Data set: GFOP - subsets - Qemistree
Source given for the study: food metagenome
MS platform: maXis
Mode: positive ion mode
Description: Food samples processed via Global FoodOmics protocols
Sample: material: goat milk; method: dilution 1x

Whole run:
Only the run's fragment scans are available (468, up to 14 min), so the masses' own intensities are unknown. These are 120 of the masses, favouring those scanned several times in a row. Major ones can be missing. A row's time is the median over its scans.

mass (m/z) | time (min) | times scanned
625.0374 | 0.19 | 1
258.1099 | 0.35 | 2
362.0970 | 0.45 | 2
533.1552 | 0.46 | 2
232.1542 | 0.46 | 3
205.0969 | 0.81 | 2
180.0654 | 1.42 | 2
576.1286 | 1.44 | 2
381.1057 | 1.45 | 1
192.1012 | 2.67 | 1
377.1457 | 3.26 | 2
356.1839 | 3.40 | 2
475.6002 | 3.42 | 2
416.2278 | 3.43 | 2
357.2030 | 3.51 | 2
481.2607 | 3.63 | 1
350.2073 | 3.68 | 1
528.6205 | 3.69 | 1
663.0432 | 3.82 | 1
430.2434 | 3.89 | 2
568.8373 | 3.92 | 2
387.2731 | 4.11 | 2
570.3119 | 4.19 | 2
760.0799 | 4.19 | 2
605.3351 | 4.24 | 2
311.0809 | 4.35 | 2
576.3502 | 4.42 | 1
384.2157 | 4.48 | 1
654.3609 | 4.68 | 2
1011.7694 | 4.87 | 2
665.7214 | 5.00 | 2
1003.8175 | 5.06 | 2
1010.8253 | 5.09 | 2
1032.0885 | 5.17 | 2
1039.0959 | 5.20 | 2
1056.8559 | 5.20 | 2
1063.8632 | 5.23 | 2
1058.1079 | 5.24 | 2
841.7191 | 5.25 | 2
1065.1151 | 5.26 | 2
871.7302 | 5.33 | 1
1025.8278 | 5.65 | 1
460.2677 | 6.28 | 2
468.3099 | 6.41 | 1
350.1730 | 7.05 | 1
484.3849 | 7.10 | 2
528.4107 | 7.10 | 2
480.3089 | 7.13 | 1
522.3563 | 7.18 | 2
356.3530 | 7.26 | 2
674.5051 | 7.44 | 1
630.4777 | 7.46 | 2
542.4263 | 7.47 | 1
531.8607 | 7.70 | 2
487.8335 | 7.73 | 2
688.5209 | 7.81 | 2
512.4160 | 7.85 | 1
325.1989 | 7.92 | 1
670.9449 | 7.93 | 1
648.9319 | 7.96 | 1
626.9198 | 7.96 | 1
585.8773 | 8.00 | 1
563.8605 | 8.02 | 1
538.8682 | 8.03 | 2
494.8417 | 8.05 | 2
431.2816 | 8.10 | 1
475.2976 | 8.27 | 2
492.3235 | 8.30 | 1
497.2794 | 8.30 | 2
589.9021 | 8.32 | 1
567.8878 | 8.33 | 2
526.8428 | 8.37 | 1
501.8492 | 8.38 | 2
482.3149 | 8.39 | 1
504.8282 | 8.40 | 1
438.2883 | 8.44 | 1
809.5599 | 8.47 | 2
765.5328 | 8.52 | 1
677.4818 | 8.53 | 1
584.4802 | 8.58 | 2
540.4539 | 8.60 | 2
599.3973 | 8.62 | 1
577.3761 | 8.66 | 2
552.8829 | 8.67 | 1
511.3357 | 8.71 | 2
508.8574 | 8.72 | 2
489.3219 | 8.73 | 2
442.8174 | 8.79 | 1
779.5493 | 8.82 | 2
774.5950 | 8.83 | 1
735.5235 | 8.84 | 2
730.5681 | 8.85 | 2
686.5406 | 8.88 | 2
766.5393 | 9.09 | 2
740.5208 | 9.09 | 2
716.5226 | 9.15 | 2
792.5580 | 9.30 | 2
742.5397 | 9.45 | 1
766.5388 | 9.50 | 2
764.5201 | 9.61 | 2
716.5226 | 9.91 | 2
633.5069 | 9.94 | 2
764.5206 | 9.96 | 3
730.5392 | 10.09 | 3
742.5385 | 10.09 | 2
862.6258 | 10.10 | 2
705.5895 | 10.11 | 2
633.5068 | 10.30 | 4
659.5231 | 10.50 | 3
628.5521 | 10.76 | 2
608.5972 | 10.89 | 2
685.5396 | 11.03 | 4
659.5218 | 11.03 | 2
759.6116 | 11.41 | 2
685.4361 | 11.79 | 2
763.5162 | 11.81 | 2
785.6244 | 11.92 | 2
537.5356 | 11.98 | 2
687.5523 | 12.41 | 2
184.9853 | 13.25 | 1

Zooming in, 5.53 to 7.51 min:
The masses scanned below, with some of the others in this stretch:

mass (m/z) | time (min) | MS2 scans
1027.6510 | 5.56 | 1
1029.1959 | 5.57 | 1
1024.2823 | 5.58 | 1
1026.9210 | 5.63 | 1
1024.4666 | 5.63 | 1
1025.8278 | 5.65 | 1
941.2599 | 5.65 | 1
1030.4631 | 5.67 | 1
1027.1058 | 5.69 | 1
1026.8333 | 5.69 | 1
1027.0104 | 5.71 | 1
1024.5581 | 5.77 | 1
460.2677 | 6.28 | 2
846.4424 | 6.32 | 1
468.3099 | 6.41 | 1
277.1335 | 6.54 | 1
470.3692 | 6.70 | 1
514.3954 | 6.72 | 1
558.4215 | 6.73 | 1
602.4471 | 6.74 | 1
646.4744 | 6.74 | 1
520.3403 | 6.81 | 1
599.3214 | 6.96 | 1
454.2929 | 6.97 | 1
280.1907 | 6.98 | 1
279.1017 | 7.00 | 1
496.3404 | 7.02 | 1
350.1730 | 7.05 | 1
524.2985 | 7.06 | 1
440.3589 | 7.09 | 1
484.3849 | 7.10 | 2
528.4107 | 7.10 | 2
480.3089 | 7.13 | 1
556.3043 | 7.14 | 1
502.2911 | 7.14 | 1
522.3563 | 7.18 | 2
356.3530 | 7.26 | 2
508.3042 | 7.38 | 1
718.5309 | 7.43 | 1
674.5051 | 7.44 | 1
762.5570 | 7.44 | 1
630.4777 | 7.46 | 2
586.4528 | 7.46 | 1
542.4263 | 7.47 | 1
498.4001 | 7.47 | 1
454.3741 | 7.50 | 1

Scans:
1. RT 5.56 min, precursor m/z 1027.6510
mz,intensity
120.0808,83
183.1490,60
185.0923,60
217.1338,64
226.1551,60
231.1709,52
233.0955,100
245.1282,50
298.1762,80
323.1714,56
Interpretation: Small ions: 120.0808 C8H10N+. Often a marker: 120.0808 (phenylalanine immonium); isomers are possible.

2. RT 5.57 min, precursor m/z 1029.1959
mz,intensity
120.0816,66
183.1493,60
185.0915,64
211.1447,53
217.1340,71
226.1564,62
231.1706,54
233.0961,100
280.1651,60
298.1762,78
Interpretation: No annotation.

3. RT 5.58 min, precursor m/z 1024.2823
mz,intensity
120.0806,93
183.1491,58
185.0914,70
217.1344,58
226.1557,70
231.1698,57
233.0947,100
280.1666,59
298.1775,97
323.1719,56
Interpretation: Small ions: 120.0806 C8H10N+. Often a marker: 120.0806 (phenylalanine immonium); isomers are possible.

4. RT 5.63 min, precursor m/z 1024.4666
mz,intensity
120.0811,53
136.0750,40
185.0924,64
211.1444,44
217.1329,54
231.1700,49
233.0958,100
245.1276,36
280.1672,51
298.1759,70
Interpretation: Small ions: 120.0811 C8H10N+. Often a marker: 120.0811 (phenylalanine immonium); isomers are possible.

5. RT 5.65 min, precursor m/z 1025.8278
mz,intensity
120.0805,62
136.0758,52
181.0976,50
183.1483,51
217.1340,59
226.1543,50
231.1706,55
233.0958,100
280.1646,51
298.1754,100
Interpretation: Small ions: 136.0758 C8H10NO+, 120.0805 C8H10N+. Often a marker: 136.0758 (tyrosine immonium), 120.0805 (phenylalanine immonium); isomers are possible.

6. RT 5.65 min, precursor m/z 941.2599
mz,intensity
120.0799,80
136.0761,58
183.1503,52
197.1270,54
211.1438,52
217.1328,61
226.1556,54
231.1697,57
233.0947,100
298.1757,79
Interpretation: Small ions: 136.0761 C8H10NO+. Often a marker: 136.0761 (tyrosine immonium); isomers are possible.

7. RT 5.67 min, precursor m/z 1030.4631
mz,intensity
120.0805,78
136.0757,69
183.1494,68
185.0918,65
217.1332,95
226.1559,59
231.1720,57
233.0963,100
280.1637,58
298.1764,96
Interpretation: Small ions: 136.0757 C8H10NO+, 120.0805 C8H10N+. Often a marker: 136.0757 (tyrosine immonium), 120.0805 (phenylalanine immonium); isomers are possible.

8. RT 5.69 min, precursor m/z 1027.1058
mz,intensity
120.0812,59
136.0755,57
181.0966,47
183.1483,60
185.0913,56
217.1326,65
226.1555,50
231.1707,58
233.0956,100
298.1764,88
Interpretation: Small ions: 136.0755 C8H10NO+, 120.0812 C8H10N+. Often a marker: 136.0755 (tyrosine immonium), 120.0812 (phenylalanine immonium); isomers are possible.

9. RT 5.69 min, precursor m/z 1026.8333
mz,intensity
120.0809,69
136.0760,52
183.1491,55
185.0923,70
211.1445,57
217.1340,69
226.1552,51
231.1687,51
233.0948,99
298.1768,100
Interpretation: Small ions: 136.0760 C8H10NO+, 120.0809 C8H10N+. Often a marker: 136.0760 (tyrosine immonium), 120.0809 (phenylalanine immonium); isomers are possible.

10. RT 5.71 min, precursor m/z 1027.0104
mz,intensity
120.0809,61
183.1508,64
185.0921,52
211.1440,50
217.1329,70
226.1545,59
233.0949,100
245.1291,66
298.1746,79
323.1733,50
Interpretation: Small ions: 120.0809 C8H10N+. Often a marker: 120.0809 (phenylalanine immonium); isomers are possible.

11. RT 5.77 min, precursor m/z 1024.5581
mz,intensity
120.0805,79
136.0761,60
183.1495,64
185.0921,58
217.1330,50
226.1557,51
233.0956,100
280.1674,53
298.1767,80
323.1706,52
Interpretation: Small ions: 136.0761 C8H10NO+, 120.0805 C8H10N+. Often a marker: 136.0761 (tyrosine immonium), 120.0805 (phenylalanine immonium); isomers are possible.

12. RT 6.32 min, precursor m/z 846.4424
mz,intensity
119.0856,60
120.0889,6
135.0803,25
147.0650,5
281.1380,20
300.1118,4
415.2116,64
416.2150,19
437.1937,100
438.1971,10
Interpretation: Small ions: 135.0803 C9H11O+, 119.0856 C9H11+.

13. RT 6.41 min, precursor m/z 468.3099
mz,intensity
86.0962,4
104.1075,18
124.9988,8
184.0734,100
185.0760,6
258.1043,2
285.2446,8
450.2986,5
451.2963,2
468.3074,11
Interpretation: [M+H]+ of LPC 14:0, C22H46NO7P (rule-based lipid annotation).
Peak assignments: 104.1075: C5H14NO+ | 184.0734: C5H15NO4P+ | 450.2986: C22H45NO6P+ loss of H2O | 468.3074: precursor

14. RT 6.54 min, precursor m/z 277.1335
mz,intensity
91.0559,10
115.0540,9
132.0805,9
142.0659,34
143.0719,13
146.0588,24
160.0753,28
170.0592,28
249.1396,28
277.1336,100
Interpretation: Precursor loses CO to 249.1396. Small ions: 142.0659 C10H8N+, 132.0805 C9H10N+, 115.0540 C9H7+.

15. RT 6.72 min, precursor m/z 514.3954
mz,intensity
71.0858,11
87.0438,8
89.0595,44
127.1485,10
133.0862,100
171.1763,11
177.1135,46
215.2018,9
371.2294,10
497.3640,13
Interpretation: Tentatively CCCCCCCCCOCCOCCOCCOCCOCCOCCOCCOCCO (C25H52O9, [M+NH4]+).
Peak assignments: 71.0858: C5H11+ | 87.0438: C4H7O2+ | 89.0595: C4H9O2+ | 127.1485: C9H19+ | 133.0862: C6H13O3+ | 371.2294: C16H35O9+ loss of C9H21N
Possible structures for C25H52O9 [M+NH4]+ (probability): 62% CCCCCCCCCOCCOCCOCCOCCOCCOCCOCCOCCO | 38% other

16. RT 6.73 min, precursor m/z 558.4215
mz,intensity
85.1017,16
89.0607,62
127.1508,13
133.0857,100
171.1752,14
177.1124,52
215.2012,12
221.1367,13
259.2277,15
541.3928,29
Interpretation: Tentatively CCCCCCCCCOCCOCCOCCOCCOCCOCCOCCOCCOCCO (C27H56O10, [M+NH4]+).
Peak assignments: 85.1017: C6H13+ | 89.0607: C4H9O2+ | 133.0857: C6H13O3+ | 171.1752: C11H23O+ | 177.1124: C8H17O4+ | 215.2012: C13H27O2+ | 259.2277: C15H31O3+ | 541.3928: C27H57O10+ loss of NH3
Possible structures for C27H56O10 [M+NH4]+ (probability): 52% CCCCCCCCCOCCOCCOCCOCCOCCOCCOCCOCCOCCO | 48% other

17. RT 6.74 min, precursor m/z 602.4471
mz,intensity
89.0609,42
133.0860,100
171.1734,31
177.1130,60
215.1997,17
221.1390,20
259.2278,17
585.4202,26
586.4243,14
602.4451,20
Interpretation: Tentatively CCCCCCCCCOCCOCCOCCOCCOCCOCCOCCOCCOCCOCCO (C29H60O11, [M+NH4]+).
Peak assignments: 133.0860: C6H13O3+ | 177.1130: C8H17O4+ | 215.1997: C13H27O2+ | 221.1390: C10H21O5+ | 259.2278: C15H31O3+ | 585.4202: C29H61O11+ loss of NH3 | 602.4451: precursor
Possible structures for C29H60O11 [M+NH4]+ (probability): 58% CCCCCCCCCOCCOCCOCCOCCOCCOCCOCCOCCOCCOCCO | 42% other

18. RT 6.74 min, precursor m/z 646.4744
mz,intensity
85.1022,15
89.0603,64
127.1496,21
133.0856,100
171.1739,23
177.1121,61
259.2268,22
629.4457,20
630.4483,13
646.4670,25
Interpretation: Likely formula C31H64O12 ([M+NH4]+, ion C31H68NO12+).
Peak assignments: 85.1022: C6H13+ | 89.0603: C4H9O2+ | 133.0856: C6H13O3+ | 171.1739: C11H23O+ | 177.1121: C8H17O4+ | 259.2268: C15H31O3+ | 629.4457: C31H65O12+ loss of NH3 | 646.4670: precursor
Possible structures for C31H64O12 [M+NH4]+ (probability): 45% CCCCCCCCCOCCOCCOCCOCCOCCOCCOCCOCCOCCOCCOCCO | 55% other

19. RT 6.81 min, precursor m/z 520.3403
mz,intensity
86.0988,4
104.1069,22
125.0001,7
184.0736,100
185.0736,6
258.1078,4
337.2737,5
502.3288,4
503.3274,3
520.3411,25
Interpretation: Fragments are those of a lysophosphatidylcholine. Mass fits LPC 18:2, C26H50NO7P, as [M+H]+. The chain is known only by its carbons and double bonds.
Peak assignments: 104.1069: C5H14NO+ | 125.0001: C2H6O4P+ | 184.0736: C5H15NO4P+ | 337.2737: C21H37O3+ loss of C5H14NO4P | 502.3288: C26H49NO6P+ loss of H2O | 520.3411: precursor

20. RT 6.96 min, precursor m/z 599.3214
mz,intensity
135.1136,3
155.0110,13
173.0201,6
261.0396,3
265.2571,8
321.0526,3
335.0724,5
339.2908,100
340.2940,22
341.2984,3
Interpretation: Likely formula C27H51O12P ([M+H]+, ion C27H52O12P+).
Peak assignments: 155.0110: C3H8O5P+ | 173.0201: C3H10O6P+ | 335.0724: C9H20O11P+ | 339.2908: C21H39O3+

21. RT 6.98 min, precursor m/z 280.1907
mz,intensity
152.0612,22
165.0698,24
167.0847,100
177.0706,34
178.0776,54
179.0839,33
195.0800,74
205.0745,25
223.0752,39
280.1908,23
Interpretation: The ion is C16H26NO3+. This scan alone may not settle the call. Some main peaks are unassigned, so the spectrum may be mixed.

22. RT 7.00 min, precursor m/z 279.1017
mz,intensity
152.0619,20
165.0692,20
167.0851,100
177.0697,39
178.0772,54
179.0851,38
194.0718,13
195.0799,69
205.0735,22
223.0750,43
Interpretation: The ion is C18H15O3+.
Peak assignments: 152.0619: C12H8+• | 165.0692: C13H9+ loss of C5H6O3 | 167.0851: C13H11+ loss of C5H4O3 | 177.0697: C14H9+ loss of C4H6O3 | 178.0772: C14H10+• | 179.0851: C14H11+ loss of C4H4O3 | 194.0718: C14H10O+• | 195.0799: C14H11O+ loss of C4H4O2 | 223.0750: C15H11O2+ loss of C3H4O

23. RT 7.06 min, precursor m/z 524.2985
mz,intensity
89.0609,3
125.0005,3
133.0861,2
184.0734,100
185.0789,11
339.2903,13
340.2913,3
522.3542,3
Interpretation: Tentatively the lipid PC 16:1;O (C24H46NO9P, [M+H]+).
Peak assignments: 184.0734: C5H15NO4P+ | 339.2903: C21H39O3+ loss of C3H8NO6P

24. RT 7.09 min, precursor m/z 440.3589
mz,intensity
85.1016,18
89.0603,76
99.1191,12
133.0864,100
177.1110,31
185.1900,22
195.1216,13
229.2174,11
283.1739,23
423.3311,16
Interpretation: Likely formula C22H46O7 ([M+NH4]+, ion C22H50NO7+).
Peak assignments: 85.1016: C6H13+ | 89.0603: C4H9O2+ | 133.0864: C6H13O3+ | 185.1900: C12H25O+ | 283.1739: C12H27O7+ loss of C10H23N | 423.3311: C22H47O7+ loss of NH3
Possible structures for C22H46O7 [M+NH4]+ (probability): 45% CCCCCCCCCCOCCOCCOCCOCCOCCOCCO | 6% CC(C)CCCCCCCOCCOCCOCCOCCOCCOCCO | 49% other

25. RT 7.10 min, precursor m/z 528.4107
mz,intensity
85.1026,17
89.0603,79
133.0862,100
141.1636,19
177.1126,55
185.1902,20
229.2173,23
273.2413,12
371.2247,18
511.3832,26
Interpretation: [M+NH4]+ of C26H54O9; a weak lead is CCCCCCCCCCOCCOCCOCCOCCOCCOCCOCCOCCO or something close to it.
Peak assignments: 89.0603: C4H9O2+ | 133.0862: C6H13O3+ | 141.1636: C10H21+ | 177.1126: C8H17O4+ | 185.1902: C12H25O+ | 229.2173: C14H29O2+ | 273.2413: C16H33O3+ | 511.3832: C26H55O9+ loss of NH3

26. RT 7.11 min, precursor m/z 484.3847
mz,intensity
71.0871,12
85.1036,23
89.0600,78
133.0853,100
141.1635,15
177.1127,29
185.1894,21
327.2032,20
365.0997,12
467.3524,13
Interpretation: [M+NH4]+ of C24H50O8; a weak lead is CCCCCCCCCCOCCOCCOCCOCCOCCOCCOCCO or something close to it. Likely class: Organooxygen compounds.
Peak assignments: 89.0600: C4H9O2+ | 133.0853: C6H13O3+ | 141.1635: C10H21+ | 177.1127: C8H17O4+ | 185.1894: C12H25O+

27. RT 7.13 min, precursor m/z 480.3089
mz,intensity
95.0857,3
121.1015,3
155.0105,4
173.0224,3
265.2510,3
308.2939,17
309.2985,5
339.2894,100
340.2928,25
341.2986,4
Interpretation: Level 3: LPE 18:1 | C23H46NO7P | [M+H]+.
Peak assignments: 308.2939: C20H38NO+ loss of C3H9O6P | 339.2894: C21H39O3+ loss of C2H8NO4P

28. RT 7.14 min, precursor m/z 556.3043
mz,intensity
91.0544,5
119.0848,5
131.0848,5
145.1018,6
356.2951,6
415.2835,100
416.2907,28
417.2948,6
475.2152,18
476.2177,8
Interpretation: Ion formula probably C28H47NO8P+.
Peak assignments: 91.0544: C7H7+ | 119.0848: C9H11+ | 131.0848: C10H11+ | 145.1018: C11H13+ | 356.2951: C24H38NO+ | 415.2835: C26H39O4+ loss of C2H8NO4P | 416.2907: C22H43NO4P+ loss of C6H4O4

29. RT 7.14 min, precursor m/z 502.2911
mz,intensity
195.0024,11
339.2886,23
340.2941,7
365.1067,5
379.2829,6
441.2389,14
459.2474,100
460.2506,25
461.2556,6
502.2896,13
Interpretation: Elutes with scan 27, and the two masses fit one molecule, C23H46NO7P, as [M+H]+ there and [M+Na]+ here. Level 3: C23H46NO7P | [M+Na]+ | LPE 18:1 or isomer. Double-bond position and branching are not determined.
Peak assignments: 195.0024: C3H9NaO6P+ | 379.2829: C21H40NaO4+ loss of C2H6NO3P | 441.2389: C21H39NaO6P+ loss of C2H7NO | 459.2474: C21H41NaO7P+ loss of C2H5N | 502.2896: precursor

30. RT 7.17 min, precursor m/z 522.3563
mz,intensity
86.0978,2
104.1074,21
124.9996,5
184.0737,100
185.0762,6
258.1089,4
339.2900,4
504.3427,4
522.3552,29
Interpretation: Level 3: LPC 18:1 | C26H52NO7P | [M+H]+. Double-bond position and branching are not determined.
Peak assignments: 104.1074: C5H14NO+ | 124.9996: C2H6O4P+ | 184.0737: C5H15NO4P+ | 339.2900: C21H39O3+ loss of C5H14NO4P | 504.3427: C26H51NO6P+ loss of H2O | 522.3552: precursor

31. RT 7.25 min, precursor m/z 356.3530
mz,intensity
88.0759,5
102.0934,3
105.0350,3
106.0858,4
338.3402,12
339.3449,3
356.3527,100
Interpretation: The ion is C22H46NO2+.

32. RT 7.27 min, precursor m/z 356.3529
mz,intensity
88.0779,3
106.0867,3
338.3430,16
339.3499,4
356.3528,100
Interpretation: The ion is C22H46NO2+.
Peak assignments: 106.0867: C4H12NO2+ | 338.3430: C22H44NO+ loss of H2O | 356.3528: precursor
Possible structures for C22H45NO2 [M+H]+ (probability): 12% N-butyl-12-hydroxyoctadecanamide, CCCCCCC(O)CCCCCCCCCCC(=O)NCCCC | 7% n-oleyldiethanolamine, CCCCCCCCC=CCCCCCCCCN(CCO)CCO | 5% 6-(hexadecylamino)hexanoic acid, CCCCCCCCCCCCCCCCNCCCCCC(=O)O | 76% other

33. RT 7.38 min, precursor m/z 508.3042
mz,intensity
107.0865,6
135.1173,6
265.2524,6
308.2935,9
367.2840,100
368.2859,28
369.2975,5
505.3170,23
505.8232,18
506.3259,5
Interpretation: Precursor loses C2H8NO4P to 367.2840. Small ions: 135.1173 C10H15+.

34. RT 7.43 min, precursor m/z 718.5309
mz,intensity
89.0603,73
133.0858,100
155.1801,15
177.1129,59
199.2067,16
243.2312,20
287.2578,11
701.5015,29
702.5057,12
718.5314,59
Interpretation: Likely formula C35H72O13 ([M+NH4]+, ion C35H76NO13+).
Peak assignments: 89.0603: C4H9O2+ | 133.0858: C6H13O3+ | 155.1801: C11H23+ | 177.1129: C8H17O4+ | 243.2312: C15H31O2+ | 287.2578: C17H35O3+ | 701.5015: C35H73O13+ loss of NH3 | 718.5314: precursor
Possible structures for C35H72O13 [M+NH4]+ (probability): 43% CCCCCCCCCCCOCCOCCOCCOCCOCCOCCOCCOCCOCCOCCOCCOCCO | 57% other

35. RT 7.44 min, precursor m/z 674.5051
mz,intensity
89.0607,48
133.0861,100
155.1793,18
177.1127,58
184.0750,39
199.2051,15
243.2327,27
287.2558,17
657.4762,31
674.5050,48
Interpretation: Small ions: 155.1793 C11H23+, 133.0861 C6H13O3+. Often a marker: 133.0861 (polyethylene glycol unit); isomers are possible.

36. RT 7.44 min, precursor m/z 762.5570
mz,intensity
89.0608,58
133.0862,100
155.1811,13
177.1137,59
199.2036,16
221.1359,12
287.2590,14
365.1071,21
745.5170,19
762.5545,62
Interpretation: Small ions: 133.0862 C6H13O3+. Often a marker: 133.0862 (polyethylene glycol unit); isomers are possible.

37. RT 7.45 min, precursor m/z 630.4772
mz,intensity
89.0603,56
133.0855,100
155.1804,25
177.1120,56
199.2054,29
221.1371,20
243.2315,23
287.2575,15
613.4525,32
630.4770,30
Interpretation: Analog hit: Polidocanol | CCCCCCCCCCCCOCCOCCOCCOCCOCCOCCOCCOCCOCCO | [M+NH4]+ | delta +30.0106 | +CH2O. So [M+NH4]+ of C31H64O11. Treat the relationship as a lead only.
Peak assignments: 89.0603: C4H9O2+ | 133.0855: C6H13O3+ | 177.1120: C8H17O4+ | 199.2054: C13H27O+ | 243.2315: C15H31O2+ | 287.2575: C17H35O3+ | 613.4525: C31H65O11+ loss of NH3 | 630.4770: precursor

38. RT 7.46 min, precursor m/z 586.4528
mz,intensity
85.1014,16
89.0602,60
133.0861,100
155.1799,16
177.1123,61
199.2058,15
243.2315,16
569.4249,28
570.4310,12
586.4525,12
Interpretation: [M+NH4]+ of C29H60O10; a weak lead is CCCCCCCCCCCOCCOCCOCCOCCOCCOCCOCCOCCOCCO or something close to it. Likely class: Organooxygen compounds.
Peak assignments: 85.1014: C6H13+ | 89.0602: C4H9O2+ | 133.0861: C6H13O3+ | 155.1799: C11H23+ | 177.1123: C8H17O4+ | 199.2058: C13H27O+ | 243.2315: C15H31O2+ | 569.4249: C29H61O10+ loss of NH3 | 586.4525: precursor

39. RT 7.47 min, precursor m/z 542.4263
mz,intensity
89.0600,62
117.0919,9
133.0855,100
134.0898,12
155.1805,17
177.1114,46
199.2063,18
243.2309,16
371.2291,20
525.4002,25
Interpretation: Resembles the [M+NH4]+ spectrum of Polidocanol (CCCCCCCCCCCCOCCOCCOCCOCCOCCOCCOCCOCCOCCO, m/z 600.4681); the precursor differs by -C3H6O. Formula C27H56O9, [M+NH4]+. Treat the relationship as a lead only.
Peak assignments: 89.0600: C4H9O2+ | 117.0919: C6H13O2+ | 133.0855: C6H13O3+ | 155.1805: C11H23+ | 177.1114: C8H17O4+ | 199.2063: C13H27O+ | 243.2309: C15H31O2+ | 371.2291: C16H35O9+ loss of C11H25N | 525.4002: C27H57O9+ loss of NH3

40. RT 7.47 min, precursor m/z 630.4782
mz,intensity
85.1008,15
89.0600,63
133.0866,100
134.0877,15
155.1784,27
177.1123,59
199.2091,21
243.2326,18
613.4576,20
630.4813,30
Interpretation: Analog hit: Polidocanol | CCCCCCCCCCCCOCCOCCOCCOCCOCCOCCOCCOCCOCCO | [M+NH4]+ | delta +30.0106 | +CH2O. Formula C31H64O11, [M+NH4]+. The link is tentative.
Peak assignments: 85.1008: C6H13+ | 89.0600: C4H9O2+ | 133.0866: C6H13O3+ | 177.1123: C8H17O4+ | 243.2326: C15H31O2+ | 630.4813: precursor

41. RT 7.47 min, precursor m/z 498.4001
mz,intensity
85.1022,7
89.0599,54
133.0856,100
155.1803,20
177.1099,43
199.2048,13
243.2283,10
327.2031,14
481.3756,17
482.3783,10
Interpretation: [M+NH4]+ of C25H52O8; a weak lead is CCCCCCCCCCCOCCOCCOCCOCCOCCOCCOCCO or something close to it.
Peak assignments: 89.0599: C4H9O2+ | 133.0856: C6H13O3+ | 155.1803: C11H23+ | 199.2048: C13H27O+ | 481.3756: C25H53O8+ loss of NH3

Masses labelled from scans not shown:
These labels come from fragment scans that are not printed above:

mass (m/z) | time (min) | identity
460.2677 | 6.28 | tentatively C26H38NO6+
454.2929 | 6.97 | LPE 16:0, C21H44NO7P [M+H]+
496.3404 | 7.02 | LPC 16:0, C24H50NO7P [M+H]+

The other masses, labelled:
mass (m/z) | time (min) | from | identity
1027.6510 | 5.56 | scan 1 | unknown
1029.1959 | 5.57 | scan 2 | unknown
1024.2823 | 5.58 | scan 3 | unknown
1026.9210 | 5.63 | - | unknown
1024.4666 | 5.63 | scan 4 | unknown
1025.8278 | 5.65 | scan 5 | unknown
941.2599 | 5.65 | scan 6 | unknown
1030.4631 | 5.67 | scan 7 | unknown
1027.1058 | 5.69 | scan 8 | unknown
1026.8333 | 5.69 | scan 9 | unknown
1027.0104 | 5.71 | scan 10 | unknown
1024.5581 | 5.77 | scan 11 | unknown
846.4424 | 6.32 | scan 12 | unknown
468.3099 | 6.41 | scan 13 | LPC 14:0, C22H46NO7P [M+H]+
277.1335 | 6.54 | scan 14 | unknown
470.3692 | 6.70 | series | likely a PEG-type polymer or detergent, in a series 44.026 Da apart in neutral mass
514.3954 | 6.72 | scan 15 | tentatively CCCCCCCCCOCCOCCOCCOCCOCCOCCOCCOCCO, C25H52O9 [M+NH4]+, usually a lab contaminant
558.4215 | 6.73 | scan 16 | tentatively CCCCCCCCCOCCOCCOCCOCCOCCOCCOCCOCCOCCO, C27H56O10 [M+NH4]+, usually a lab contaminant
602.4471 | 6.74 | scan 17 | tentatively CCCCCCCCCOCCOCCOCCOCCOCCOCCOCCOCCOCCOCCO, C29H60O11 [M+NH4]+, usually a lab contaminant
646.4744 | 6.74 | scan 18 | probably C31H64O12 [M+NH4]+, in a PEG-type series, so probably a contaminant
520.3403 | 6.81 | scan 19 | LPC 18:2, C26H50NO7P [M+H]+
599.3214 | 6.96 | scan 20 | probably C27H51O12P [M+H]+
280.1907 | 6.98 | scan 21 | probably C16H26NO3+ (the spectrum may be mixed)
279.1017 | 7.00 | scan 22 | C18H15O3+
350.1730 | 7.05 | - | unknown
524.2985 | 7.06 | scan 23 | tentatively PC 16:1;O, C24H46NO9P [M+H]+
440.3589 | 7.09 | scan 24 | probably C22H46O7 [M+NH4]+
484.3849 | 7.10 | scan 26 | tentatively CCCCCCCCCCOCCOCCOCCOCCOCCOCCOCCO or an isomer, C24H50O8 [M+NH4]+, usually a lab contaminant
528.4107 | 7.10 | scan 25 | tentatively CCCCCCCCCCOCCOCCOCCOCCOCCOCCOCCOCCO or an isomer, C26H54O9 [M+NH4]+, usually a lab contaminant
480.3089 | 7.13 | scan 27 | LPE 18:1, C23H46NO7P [M+H]+
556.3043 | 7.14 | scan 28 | tentatively C28H47NO8P+
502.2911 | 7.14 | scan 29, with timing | probably [M+Na]+ of the molecule that gives 480.3089 (LPE 18:1)
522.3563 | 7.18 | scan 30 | LPC 18:1, C26H52NO7P [M+H]+
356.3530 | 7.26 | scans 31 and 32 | probably C22H46NO2+
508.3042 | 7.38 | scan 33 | unknown
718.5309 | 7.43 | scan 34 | probably C35H72O13 [M+NH4]+, in a PEG-type series, so probably a contaminant
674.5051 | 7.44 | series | likely a PEG-type polymer or detergent, in a series 44.026 Da apart in neutral mass
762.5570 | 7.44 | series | likely a PEG-type polymer or detergent, in a series 44.026 Da apart in neutral mass
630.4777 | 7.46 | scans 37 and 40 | probably C31H64O11 [M+NH4]+, in a PEG-type series, so probably a contaminant
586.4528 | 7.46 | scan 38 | tentatively CCCCCCCCCCCOCCOCCOCCOCCOCCOCCOCCOCCOCCO or an isomer, C29H60O10 [M+NH4]+, usually a lab contaminant
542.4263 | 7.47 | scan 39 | probably C27H56O9 [M+NH4]+, in a PEG-type series, so probably a contaminant
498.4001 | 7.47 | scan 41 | tentatively CCCCCCCCCCCOCCOCCOCCOCCOCCOCCOCCO or an isomer, C25H52O8 [M+NH4]+, usually a lab contaminant
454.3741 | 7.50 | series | likely a PEG-type polymer or detergent, in a series 44.026 Da apart in neutral mass

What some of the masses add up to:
- At 7.13 min, 2 masses probably come from one molecule, LPE 18:1 (C23H46NO7P): 480.3089 [M+H]+ and 502.2911 [M+Na]+.